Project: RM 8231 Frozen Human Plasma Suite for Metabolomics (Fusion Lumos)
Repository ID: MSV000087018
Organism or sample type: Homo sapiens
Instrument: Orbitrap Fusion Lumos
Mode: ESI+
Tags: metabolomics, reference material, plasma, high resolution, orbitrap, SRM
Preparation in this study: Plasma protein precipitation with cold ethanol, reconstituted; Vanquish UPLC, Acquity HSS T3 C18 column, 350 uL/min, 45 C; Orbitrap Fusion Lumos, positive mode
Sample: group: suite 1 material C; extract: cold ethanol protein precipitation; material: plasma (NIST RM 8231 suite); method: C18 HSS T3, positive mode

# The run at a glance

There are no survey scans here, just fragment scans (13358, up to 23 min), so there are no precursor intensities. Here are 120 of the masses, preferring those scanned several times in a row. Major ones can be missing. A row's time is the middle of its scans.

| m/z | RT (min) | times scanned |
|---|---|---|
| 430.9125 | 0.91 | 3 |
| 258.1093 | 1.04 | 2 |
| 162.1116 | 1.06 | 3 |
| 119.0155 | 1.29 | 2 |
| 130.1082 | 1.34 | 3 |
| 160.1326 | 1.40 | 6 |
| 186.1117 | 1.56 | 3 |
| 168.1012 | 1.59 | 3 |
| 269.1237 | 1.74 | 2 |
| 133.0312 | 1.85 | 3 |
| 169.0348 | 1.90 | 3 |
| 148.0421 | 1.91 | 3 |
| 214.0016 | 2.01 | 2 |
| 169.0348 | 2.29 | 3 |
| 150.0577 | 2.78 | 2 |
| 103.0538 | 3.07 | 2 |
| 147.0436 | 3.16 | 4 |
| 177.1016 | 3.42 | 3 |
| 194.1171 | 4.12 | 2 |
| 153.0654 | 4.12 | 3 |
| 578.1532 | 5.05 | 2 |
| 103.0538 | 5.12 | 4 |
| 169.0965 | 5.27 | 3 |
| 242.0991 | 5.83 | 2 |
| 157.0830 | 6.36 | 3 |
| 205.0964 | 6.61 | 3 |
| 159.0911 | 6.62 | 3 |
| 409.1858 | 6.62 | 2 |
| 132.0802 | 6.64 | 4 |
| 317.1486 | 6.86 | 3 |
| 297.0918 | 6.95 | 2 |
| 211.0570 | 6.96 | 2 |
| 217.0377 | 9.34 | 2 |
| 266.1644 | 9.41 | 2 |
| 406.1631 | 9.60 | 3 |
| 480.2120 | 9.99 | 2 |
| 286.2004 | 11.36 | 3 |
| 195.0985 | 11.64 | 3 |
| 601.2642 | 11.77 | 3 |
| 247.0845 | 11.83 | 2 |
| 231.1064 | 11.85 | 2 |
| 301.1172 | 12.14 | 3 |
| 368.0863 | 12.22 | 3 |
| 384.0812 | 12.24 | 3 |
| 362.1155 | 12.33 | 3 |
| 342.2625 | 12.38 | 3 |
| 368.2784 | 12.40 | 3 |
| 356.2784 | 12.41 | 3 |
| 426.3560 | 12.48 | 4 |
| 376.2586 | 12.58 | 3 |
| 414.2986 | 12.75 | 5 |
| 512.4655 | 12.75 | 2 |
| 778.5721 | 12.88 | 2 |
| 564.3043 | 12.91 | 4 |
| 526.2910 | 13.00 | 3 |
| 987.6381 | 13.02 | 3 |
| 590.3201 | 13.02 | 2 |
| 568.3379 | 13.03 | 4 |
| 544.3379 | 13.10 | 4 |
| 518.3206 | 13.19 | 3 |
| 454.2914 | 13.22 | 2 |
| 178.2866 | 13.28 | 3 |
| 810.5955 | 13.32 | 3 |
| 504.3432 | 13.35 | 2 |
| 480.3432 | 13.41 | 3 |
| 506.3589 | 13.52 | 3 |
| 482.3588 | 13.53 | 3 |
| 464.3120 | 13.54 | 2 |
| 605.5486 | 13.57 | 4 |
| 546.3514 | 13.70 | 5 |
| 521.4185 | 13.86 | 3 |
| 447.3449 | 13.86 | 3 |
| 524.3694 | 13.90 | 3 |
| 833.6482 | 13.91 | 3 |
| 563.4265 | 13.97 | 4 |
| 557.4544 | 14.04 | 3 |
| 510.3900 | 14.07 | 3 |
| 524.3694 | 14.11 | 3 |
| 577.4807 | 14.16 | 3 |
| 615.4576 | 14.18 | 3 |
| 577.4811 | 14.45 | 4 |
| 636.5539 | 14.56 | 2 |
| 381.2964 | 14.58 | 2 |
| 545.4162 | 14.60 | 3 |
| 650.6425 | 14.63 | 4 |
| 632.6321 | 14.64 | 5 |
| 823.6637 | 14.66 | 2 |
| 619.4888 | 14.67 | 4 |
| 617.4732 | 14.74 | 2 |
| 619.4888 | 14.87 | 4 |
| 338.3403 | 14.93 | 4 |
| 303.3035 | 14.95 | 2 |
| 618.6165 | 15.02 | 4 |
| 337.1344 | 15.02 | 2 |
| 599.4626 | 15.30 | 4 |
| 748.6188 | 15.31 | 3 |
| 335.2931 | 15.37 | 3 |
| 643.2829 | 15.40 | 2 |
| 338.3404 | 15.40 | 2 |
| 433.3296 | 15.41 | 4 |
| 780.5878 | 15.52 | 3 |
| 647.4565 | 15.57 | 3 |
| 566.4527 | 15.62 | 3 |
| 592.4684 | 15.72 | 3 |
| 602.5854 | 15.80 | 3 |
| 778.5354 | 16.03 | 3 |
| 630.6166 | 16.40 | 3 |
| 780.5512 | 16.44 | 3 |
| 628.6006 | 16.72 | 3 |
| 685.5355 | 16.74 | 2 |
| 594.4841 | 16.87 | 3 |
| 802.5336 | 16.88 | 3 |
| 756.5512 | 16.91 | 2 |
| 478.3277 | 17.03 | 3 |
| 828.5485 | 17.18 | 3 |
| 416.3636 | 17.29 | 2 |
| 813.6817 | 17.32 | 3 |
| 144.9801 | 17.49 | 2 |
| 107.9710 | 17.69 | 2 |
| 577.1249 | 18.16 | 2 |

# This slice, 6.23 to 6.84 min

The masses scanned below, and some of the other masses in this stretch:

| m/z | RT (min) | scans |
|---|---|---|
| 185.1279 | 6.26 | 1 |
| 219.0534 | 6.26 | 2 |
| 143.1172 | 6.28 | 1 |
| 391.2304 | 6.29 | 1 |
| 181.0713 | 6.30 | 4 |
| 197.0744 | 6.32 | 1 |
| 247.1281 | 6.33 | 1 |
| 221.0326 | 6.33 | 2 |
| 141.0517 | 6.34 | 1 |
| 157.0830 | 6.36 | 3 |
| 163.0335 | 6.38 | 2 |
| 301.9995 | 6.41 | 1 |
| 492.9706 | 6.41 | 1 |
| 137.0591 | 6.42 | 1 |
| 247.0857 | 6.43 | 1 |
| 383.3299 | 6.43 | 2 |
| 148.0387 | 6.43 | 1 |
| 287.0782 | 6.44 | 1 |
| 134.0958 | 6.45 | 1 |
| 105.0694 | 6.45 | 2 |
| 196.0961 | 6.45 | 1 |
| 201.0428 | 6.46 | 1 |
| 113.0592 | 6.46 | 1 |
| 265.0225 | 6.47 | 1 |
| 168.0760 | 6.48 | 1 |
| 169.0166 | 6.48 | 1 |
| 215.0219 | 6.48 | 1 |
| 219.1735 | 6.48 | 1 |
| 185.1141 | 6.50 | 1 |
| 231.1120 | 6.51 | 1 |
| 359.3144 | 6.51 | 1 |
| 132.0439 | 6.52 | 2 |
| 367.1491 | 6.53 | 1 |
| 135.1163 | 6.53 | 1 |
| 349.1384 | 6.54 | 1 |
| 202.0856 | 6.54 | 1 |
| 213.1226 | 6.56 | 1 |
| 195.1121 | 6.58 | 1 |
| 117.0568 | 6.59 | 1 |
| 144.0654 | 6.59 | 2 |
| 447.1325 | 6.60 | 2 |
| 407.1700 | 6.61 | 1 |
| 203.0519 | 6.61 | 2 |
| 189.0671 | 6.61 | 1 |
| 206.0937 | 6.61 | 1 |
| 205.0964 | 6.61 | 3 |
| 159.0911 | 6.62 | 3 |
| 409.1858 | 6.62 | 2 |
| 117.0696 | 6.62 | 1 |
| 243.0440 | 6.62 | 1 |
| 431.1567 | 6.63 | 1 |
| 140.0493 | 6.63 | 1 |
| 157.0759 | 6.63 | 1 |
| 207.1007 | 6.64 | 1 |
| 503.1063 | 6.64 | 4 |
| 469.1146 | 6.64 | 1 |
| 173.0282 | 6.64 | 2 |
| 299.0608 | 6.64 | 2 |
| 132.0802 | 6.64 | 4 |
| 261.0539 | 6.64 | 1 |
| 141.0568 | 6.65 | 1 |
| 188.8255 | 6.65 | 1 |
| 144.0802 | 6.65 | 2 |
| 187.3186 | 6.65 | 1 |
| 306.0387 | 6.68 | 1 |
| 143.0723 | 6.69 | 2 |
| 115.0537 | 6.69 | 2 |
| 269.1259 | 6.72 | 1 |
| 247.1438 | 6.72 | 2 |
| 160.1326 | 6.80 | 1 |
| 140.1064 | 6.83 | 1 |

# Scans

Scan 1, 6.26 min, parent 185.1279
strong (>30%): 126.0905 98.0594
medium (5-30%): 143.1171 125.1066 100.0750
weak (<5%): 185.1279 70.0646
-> The ion is C9H17N2O2+. (p = 1.00).
Annotated peaks: m/z 98.0594 C5H8NO+ loss of C4H9NO | m/z 100.0750 C5H10NO+ loss of C4H7NO | m/z 125.1066 C7H13N2+ loss of C2H4O2 | m/z 126.0905 C7H12NO+ loss of C2H5NO | m/z 143.1171 C7H15N2O+ loss of C2H2O | m/z 185.1279 precursor

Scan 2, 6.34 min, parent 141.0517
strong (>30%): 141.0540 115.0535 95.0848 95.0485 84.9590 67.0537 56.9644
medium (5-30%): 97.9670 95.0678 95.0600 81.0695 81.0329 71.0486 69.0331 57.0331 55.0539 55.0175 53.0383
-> C7H9O3+; most likely C7H8O3 as [M+H]+. No structure assigned.

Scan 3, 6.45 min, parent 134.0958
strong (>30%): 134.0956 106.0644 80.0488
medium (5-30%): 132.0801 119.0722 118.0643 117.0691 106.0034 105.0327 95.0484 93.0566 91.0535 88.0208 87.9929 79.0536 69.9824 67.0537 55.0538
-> The ion is C9H12N+. (p = 0.94).
Annotated peaks: m/z 55.0538 C4H7+ loss of C5H5N | m/z 67.0537 C5H7+ loss of C4H5N | m/z 79.0536 C6H7+ loss of C3H5N | m/z 80.0488 C5H6N+ loss of C4H6 | m/z 91.0535 C7H7+ loss of C2H5N | m/z 106.0644 C7H8N+ loss of C2H4 | m/z 117.0691 C9H9+ loss of NH3 | m/z 118.0643 C8H8N+ loss of CH4 | m/z 119.0722 C8H9N+• | m/z 134.0956 precursor

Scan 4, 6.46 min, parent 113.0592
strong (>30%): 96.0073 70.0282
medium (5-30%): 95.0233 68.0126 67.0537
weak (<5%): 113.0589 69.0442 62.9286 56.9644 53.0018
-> C6H9O2+; most likely C6H8O2 as [M+H]+. No structure assigned. Some main peaks are unassigned, so the spectrum may be mixed.

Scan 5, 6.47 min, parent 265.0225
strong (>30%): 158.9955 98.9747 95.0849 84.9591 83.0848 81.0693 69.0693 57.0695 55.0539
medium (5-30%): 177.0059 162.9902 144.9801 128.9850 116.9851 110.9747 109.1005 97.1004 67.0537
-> Mass differences fit C6H12O6 to 84.9591. Small ions: 57.0695 C4H9+, 55.0539 C4H7+. Formula: undetermined. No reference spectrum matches.

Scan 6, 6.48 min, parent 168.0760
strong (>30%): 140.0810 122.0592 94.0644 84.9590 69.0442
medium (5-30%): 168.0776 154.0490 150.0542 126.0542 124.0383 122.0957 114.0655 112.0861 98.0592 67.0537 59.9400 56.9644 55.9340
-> Ion formula probably C7H10N3O2+. (p = 0.74).
Annotated peaks: m/z 67.0537 C5H7+ loss of C2H3N3O2 | m/z 69.0442 C3H5N2+ loss of C4H5NO2 | m/z 94.0644 C6H8N+ loss of CH2N2O2 | m/z 98.0592 C5H8NO+ loss of C2H2N2O | m/z 112.0861 C5H10N3+ loss of C2O2 | m/z 114.0655 C4H8N3O+ loss of C3H2O | m/z 124.0383 C6H6NO2+ loss of CH4N2 | m/z 126.0542 C6H8NO2+ loss of CH2N2 | m/z 140.0810 C6H10N3O+ loss of CO | m/z 168.0776 precursor

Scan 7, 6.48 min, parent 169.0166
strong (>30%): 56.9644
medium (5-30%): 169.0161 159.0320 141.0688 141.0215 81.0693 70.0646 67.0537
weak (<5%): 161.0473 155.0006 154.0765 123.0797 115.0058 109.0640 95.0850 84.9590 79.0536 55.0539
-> Likely calcium adduct ion: CaC6H9O3+. (p = 0.58)

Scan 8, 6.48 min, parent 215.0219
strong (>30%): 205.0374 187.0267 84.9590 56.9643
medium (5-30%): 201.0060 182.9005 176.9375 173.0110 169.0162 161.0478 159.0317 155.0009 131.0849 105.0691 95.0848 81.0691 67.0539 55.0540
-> Likely calcium adduct ion: CaC7H11O5+. (p = 0.58)

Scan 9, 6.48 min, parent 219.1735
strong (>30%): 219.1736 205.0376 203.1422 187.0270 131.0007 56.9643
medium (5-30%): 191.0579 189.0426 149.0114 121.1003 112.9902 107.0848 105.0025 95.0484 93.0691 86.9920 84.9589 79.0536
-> Ion formula probably C15H23O+. Some main peaks are unassigned, so the spectrum may be mixed.

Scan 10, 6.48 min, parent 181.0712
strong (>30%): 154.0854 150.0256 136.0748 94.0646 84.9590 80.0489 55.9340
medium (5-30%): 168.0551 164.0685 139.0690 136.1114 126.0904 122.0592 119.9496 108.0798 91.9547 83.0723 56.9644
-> Ion formula probably C7H9N4O2+. A better scan would help confirm this. Some main peaks are unassigned, so the spectrum may be mixed.

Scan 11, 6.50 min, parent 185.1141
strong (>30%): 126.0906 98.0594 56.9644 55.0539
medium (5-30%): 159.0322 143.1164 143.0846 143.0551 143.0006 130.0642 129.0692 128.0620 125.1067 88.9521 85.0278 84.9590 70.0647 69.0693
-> Small ions: 143.1164 C7H15N2O+, 126.0906 C7H12NO+, 125.1067 C7H13N2+. Formula: undetermined. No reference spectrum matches.

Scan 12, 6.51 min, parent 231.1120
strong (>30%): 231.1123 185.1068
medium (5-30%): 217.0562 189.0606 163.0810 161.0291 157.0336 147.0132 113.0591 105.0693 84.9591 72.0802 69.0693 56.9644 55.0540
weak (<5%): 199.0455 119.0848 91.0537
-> C13H15N2O2+; most likely C13H14N2O2 as [M+H]+. No structure assigned. (p = 0.93).
Annotated peaks: m/z 55.0540 C4H7+ loss of C9H8N2O2 | m/z 69.0693 C5H9+ loss of C8H6N2O2 | m/z 72.0802 C4H10N+ loss of C9H5NO2 | m/z 91.0537 C7H7+ loss of C6H8N2O2 | m/z 105.0693 C8H9+ loss of C5H6N2O2 | m/z 113.0591 C6H9O2+ loss of C7H6N2 | m/z 119.0848 C9H11+ loss of C4H4N2O2 | m/z 185.1068 C12H13N2+ loss of CH2O2 | m/z 231.1123 precursor
Structure candidates for C13H14N2O2 [M+H]+, most likely first: O=C(O)C1CCCN1c1c[nH]c2ccccc12 (in silico), p=6% | 2-(4-phenylpyrazol-1-yl)butanoic acid, CCC(C(=O)O)n1cc(-c2ccccc2)cn1, p=4% | 1-(1H-indol-2-yl)pyrrolidine-2-carboxylic acid, O=C(O)C1CCCN1c1cc2ccccc2[nH]1, p=3% | other, p=87%

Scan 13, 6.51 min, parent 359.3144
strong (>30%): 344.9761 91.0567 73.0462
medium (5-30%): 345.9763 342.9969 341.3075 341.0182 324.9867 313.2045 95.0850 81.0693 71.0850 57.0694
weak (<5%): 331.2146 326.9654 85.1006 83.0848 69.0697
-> The ion is C21H43O4+. Some main peaks are unassigned, so the spectrum may be mixed.

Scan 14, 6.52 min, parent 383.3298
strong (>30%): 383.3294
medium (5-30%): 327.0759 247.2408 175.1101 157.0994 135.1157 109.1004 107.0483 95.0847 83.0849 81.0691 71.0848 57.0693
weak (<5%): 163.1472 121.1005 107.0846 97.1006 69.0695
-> [M+H]+ of C27H42O; a weak lead is 3,5-cholestadien-7-one, CC(C)CCCC(C)C1CCC2C3C(=O)C=C4C=CCCC4(C)C3CCC12C or something close to it. (p = 0.51).
Annotated peaks: m/z 57.0693 C4H9+ | m/z 69.0695 C5H9+ | m/z 71.0848 C5H11+ | m/z 81.0691 C6H9+ | m/z 83.0849 C6H11+ | m/z 95.0847 C7H11+ | m/z 97.1006 C7H13+ | m/z 107.0483 C7H7O+ | m/z 107.0846 C8H11+ | m/z 109.1004 C8H13+ | m/z 121.1005 C9H13+ | m/z 135.1157 C10H15+ | m/z 157.0994 C12H13+ | m/z 163.1472 C12H19+ | m/z 175.1101 C12H15O+ | m/z 247.2408 C18H31+ loss of C9H12O | m/z 383.3294 precursor
Structure candidates for C27H42O [M+H]+, most likely first: 3,5-cholestadien-7-one, CC(C)CCCC(C)C1CCC2C3C(=O)C=C4C=CCCC4(C)C3CCC12C, p=41% | CC(C)CCCC(C)C1CCC2C3=CC=C4CC(=O)CCC4(C)C3CCC21C, p=20% | CC(C)CCCC(C)C1CCC2C3=CC(=O)C4CC=CCC4(C)C3CCC21C, p=6% | other, p=33%

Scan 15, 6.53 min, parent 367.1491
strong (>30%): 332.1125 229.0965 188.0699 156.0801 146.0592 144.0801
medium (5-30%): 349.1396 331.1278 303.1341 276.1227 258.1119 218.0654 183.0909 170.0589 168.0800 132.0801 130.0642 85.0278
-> Tentatively 1-beta-D-Glucopyranosyl-L-tryptophan, NC(Cc1cn(C2OC(CO)C(O)C(O)C2O)c2ccccc12)C(=O)O (C17H22N2O7, [M+H]+). (p = 0.70).
Annotated peaks: m/z 85.0278 C4H5O2+ | m/z 130.0642 C9H8N+ | m/z 132.0801 C9H10N+ | m/z 144.0801 C10H10N+ | m/z 146.0592 C9H8NO+ | m/z 156.0801 C11H10N+ | m/z 168.0800 C12H10N+ loss of C5H13NO7 | m/z 170.0589 C11H8NO+ loss of C6H15NO6 | m/z 183.0909 C12H11N2+ loss of C5H12O7 | m/z 188.0699 C11H10NO2+ loss of C6H13NO5 | m/z 218.0654 C8H12NO6+ loss of C9H11NO | m/z 229.0965 C13H13N2O2+ loss of C4H10O5
Structure candidates for C17H22N2O7 [M+H]+, most likely first: 1-beta-D-Glucopyranosyl-L-tryptophan, NC(Cc1cn(C2OC(CO)C(O)C(O)C2O)c2ccccc12)C(=O)O, p=70% | Tryptophan 2-C-mannoside, NC(Cc1c(C2OC(CO)C(O)C(O)C2O)[nH]c2ccccc12)C(=O)O, p=9% | other, p=21%

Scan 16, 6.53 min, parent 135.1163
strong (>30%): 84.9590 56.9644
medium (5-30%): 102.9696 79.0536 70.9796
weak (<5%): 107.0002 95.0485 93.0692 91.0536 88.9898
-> Ion formula probably C10H15+. Another ion of the same compound would help confirm this. Some main peaks are unassigned, so the spectrum may be mixed.

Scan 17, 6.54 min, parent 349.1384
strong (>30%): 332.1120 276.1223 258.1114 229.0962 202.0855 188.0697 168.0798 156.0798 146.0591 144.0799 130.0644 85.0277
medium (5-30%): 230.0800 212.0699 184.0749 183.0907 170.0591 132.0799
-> Elutes with scan 15, and together they fit one molecule, C17H22N2O7, as [M+H]+ there and [M+H-H2O]+ here. That would make the ion C17H21N2O6+.
Annotated peaks: m/z 85.0277 C4H5O2+ | m/z 130.0644 C9H8N+ | m/z 132.0799 C9H10N+ | m/z 144.0799 C10H10N+ | m/z 146.0591 C9H8NO+ | m/z 156.0798 C11H10N+ loss of C6H11NO6 | m/z 168.0798 C12H10N+ loss of C5H11NO6 | m/z 170.0591 C11H8NO+ loss of C6H13NO5 | m/z 183.0907 C12H11N2+ loss of C5H10O6 | m/z 184.0749 C12H10NO+ loss of C5H11NO5 | m/z 188.0697 C11H10NO2+ loss of C6H11NO4 | m/z 202.0855 C12H12NO2+ loss of C5H9NO4 | m/z 212.0699 C13H10NO2+ loss of C4H11NO4 | m/z 229.0962 C13H13N2O2+ loss of C4H8O4 | m/z 230.0800 C13H12NO3+ loss of C4H9NO3 | m/z 258.1114 C15H16NO3+ loss of C2H5NO3

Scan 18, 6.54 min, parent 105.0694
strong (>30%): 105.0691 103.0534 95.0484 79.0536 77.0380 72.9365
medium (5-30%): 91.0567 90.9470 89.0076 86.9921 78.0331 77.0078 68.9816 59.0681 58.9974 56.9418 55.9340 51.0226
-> Ion formula probably C8H9+.

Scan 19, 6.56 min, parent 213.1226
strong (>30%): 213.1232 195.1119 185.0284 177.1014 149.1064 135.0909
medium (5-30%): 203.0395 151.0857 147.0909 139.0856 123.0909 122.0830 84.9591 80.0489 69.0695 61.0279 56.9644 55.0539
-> C10H17N2O3+; most likely C10H16N2O3 as [M+H]+. No structure assigned. (p = 0.99).
Annotated peaks: m/z 55.0539 C4H7+ loss of C6H10N2O3 | m/z 61.0279 C2H5O2+ loss of C8H12N2O | m/z 69.0695 C5H9+ loss of C5H8N2O3 | m/z 80.0489 C5H6N+ loss of C5H11NO3 | m/z 122.0830 C7H10N2+• | m/z 123.0909 C7H11N2+ loss of C3H6O3 | m/z 135.0909 C8H11N2+ loss of C2H6O3 | m/z 139.0856 C7H11N2O+ loss of C3H6O2 | m/z 147.0909 C9H11N2+ | m/z 149.1064 C9H13N2+ loss of CH2O2 + H2O | m/z 151.0857 C8H11N2O+ loss of C2H6O2 | m/z 177.1014 C10H13N2O+ loss of 2 H2O | m/z 195.1119 C10H15N2O2+ loss of H2O | m/z 213.1232 precursor
Structure candidates for C10H16N2O3 [M+H]+, most likely first: 4-(5,6-dimethylpyrazin-2-yl)butane-1,2,3-triol, Cc1ncc(CC(O)C(O)CO)nc1C, p=10% | other, p=90%

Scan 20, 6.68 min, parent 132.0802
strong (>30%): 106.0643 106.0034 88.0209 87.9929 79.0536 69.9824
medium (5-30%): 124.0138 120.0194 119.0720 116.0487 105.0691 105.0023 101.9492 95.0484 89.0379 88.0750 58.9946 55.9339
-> Ion formula probably C9H10N+. May be an in-source fragment. Some main peaks are unassigned, so the spectrum may be mixed.

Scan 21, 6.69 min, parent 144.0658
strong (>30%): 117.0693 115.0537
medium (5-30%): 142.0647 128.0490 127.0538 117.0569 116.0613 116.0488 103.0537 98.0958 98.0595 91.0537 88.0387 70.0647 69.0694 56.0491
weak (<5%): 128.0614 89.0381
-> Mass differences fit CH2O2 to 98.0595. Small ions: 128.0490 C9H6N+, 116.0488 C8H6N+, 115.0537 C9H7+, 103.0537 C8H7+, 98.0595 C5H8NO+, 91.0537 C7H7+, 88.0387 C3H6NO2+, 70.0647 C4H8N+, 69.0694 C5H9+, 56.0491 C3H6N+. Commonly read as 91.0537 (benzyl or tropylium), though other structures fit. Formula: undetermined. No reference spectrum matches.

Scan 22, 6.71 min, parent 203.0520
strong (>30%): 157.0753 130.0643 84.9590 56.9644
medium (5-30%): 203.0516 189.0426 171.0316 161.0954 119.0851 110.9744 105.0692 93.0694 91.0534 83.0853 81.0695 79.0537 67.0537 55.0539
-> Ion formula probably C6H12NaO6+. The call may need more than this one scan. Some main peaks are unassigned, so the spectrum may be mixed.

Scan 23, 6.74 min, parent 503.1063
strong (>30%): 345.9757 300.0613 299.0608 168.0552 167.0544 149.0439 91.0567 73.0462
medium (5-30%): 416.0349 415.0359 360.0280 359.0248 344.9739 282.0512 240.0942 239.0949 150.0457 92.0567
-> Reads as siloxane background ion. (p = 0.95)

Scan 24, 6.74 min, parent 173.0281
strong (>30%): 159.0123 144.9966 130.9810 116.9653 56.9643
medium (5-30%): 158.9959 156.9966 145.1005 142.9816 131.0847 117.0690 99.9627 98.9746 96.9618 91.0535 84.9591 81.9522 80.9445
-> Reads as inorganic or metal-containing ion. A better scan would help confirm this. (p = 0.78)

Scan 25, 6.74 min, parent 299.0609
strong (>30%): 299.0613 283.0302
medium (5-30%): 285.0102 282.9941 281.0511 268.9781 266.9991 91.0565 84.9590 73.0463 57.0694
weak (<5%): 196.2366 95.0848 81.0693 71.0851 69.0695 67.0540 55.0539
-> Small ions: 95.0848 C7H11+, 81.0693 C6H9+, 71.0851 C5H11+, 69.0695 C5H9+, 67.0540 C5H7+, 57.0694 C4H9+, 55.0539 C4H7+. Formula: undetermined. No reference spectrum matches.

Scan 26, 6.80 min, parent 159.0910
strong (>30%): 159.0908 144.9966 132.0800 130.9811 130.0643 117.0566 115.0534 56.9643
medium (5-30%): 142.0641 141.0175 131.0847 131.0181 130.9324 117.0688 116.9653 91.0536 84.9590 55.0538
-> C10H11N2+; most likely C10H10N2 as [M+H]+. No structure assigned. (p = 0.88). Class: Indoles and derivatives. A better scan would help confirm this.
Annotated peaks: m/z 55.0538 C4H7+ loss of C6H4N2 | m/z 91.0536 C7H7+ loss of C3H4N2 | m/z 115.0534 C9H7+ loss of CH4N2 | m/z 117.0566 C8H7N+• | m/z 117.0688 C9H9+ loss of CH2N2 | m/z 130.0643 C9H8N+ loss of CH3N | m/z 132.0800 C9H10N+ loss of HCN | m/z 142.0641 C10H8N+ loss of NH3 | m/z 159.0908 precursor
Structure candidates for C10H10N2 [M+H]+, most likely first: 1,2,3,4-tetrahydropyrrolo[2,3-b]indole, c1ccc2c3c([nH]c2c1)NCC3, p=35% | 3-(aziridin-2-yl)-1H-indole, c1ccc2c(C3CN3)c[nH]c2c1, p=9% | 2-(1H-indol-3-yl)ethanimine, N=CCc1c[nH]c2ccccc12, p=6% | other, p=50%

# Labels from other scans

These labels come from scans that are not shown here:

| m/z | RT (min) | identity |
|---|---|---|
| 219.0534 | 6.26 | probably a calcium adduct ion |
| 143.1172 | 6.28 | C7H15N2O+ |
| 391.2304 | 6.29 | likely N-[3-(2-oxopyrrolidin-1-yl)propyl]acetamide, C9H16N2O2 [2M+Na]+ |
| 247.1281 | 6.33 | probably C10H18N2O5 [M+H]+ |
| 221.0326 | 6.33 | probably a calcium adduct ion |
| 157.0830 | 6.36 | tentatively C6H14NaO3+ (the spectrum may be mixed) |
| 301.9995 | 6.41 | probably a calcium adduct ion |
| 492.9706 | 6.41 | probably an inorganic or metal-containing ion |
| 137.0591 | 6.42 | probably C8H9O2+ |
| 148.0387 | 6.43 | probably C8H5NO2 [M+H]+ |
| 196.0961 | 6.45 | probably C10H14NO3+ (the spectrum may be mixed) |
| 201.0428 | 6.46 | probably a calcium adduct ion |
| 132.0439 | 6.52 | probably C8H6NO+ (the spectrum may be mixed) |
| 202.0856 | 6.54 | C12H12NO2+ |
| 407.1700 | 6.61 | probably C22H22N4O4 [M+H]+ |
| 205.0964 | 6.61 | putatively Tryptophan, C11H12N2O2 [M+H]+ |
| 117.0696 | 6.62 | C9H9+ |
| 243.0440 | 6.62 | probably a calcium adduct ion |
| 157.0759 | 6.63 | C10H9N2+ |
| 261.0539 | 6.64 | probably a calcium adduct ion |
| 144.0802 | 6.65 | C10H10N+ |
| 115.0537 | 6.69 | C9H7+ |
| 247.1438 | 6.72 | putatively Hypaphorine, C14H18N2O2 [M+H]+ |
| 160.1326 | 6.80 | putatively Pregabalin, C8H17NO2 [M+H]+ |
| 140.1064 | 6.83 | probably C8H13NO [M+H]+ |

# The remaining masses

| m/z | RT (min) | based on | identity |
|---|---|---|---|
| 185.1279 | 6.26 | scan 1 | C9H17N2O2+ |
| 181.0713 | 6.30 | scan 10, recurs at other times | tentatively C7H9N4O2+ (the spectrum may be mixed) (perhaps background, or a peak's tail) |
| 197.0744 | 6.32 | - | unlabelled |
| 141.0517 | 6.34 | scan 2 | probably C7H8O3 [M+H]+ |
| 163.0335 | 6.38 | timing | probably [M+Na]+ of the molecule that gives 141.0517 (C7H8O3) |
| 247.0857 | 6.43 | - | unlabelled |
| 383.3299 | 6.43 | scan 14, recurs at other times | tentatively 3,5-cholestadien-7-one or an isomer, C27H42O [M+H]+ (perhaps background, or a peak's tail) |
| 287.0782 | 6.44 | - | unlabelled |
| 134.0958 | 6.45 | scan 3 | C9H12N+ |
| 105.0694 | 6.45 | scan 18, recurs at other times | tentatively C8H9+ (perhaps background, or a peak's tail) |
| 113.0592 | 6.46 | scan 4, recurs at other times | probably C6H8O2 [M+H]+ (the spectrum may be mixed) (perhaps background, or a peak's tail) |
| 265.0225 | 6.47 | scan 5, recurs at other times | unlabelled (perhaps background, or a peak's tail) |
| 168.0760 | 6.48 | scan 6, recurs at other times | tentatively C7H10N3O2+ (perhaps background, or a peak's tail) |
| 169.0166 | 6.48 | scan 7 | probably a calcium adduct ion |
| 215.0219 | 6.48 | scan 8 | probably a calcium adduct ion |
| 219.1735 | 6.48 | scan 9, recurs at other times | tentatively C15H23O+ (the spectrum may be mixed) (perhaps background, or a peak's tail) |
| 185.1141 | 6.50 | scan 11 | unlabelled |
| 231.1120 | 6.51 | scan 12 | probably C13H14N2O2 [M+H]+ |
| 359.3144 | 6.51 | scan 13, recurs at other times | probably C21H43O4+ (the spectrum may be mixed) (perhaps background, or a peak's tail) |
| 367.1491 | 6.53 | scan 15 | tentatively 1-beta-D-Glucopyranosyl-L-tryptophan, C17H22N2O7 [M+H]+ |
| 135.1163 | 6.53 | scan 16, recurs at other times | tentatively C10H15+ (the spectrum may be mixed) (perhaps background, or a peak's tail) |
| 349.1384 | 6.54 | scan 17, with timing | probably [M+H-H2O]+ of the molecule that gives 367.1491 (tentatively 1-beta-D-Glucopyranosyl-L-tryptophan) |
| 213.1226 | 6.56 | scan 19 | probably C10H16N2O3 [M+H]+ |
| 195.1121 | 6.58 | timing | probably [M+H-H2O]+ of the molecule that gives 213.1226 (C10H16N2O3) |
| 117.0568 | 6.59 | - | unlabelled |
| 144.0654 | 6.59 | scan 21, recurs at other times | unlabelled (perhaps background, or a peak's tail) |
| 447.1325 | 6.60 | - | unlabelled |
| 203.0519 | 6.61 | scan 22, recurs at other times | tentatively C6H12NaO6+ (the spectrum may be mixed) (perhaps background, or a peak's tail) |
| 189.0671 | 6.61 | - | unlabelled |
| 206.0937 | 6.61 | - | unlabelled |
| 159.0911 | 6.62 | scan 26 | probably C10H10N2 [M+H]+ |
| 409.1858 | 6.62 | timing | probably [2M+H]+ of the molecule that gives 205.0964 (putatively Tryptophan) |
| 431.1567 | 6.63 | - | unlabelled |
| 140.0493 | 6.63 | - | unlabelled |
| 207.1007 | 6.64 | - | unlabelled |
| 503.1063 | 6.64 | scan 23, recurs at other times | probably a siloxane background ion (perhaps background, or a peak's tail) |
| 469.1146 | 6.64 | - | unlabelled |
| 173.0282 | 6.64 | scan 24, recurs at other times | probably an inorganic or metal-containing ion (perhaps background, or a peak's tail) |
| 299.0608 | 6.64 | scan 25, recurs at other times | unlabelled (perhaps background, or a peak's tail) |
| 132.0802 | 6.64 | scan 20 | tentatively C9H10N+ (the spectrum may be mixed) |
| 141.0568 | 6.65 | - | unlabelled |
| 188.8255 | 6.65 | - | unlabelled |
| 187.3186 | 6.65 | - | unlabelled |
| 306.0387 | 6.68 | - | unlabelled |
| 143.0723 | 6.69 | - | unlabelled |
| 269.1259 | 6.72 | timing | probably [M+Na]+ of the molecule that gives 247.1438 (putatively Hypaphorine) |

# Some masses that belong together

- At 6.34 min, 2 masses probably come from one molecule, C7H8O3: 141.0517 [M+H]+ and 163.0335 [M+Na]+.
- At 6.53 min, 2 masses probably come from one molecule, tentatively 1-beta-D-Glucopyranosyl-L-tryptophan (C17H22N2O7): 367.1491 [M+H]+ and 349.1384 [M+H-H2O]+.
- At 6.56 min, 2 masses probably come from one molecule, C10H16N2O3: 213.1226 [M+H]+ and 195.1121 [M+H-H2O]+.
- At 6.61 min, 2 masses probably come from one molecule, putatively Tryptophan (C11H12N2O2): 205.0964 [M+H]+ and 409.1858 [2M+H]+.
- At 6.72 min, 2 masses probably come from one molecule, putatively Hypaphorine (C14H18N2O2): 247.1438 [M+H]+ and 269.1259 [M+Na]+.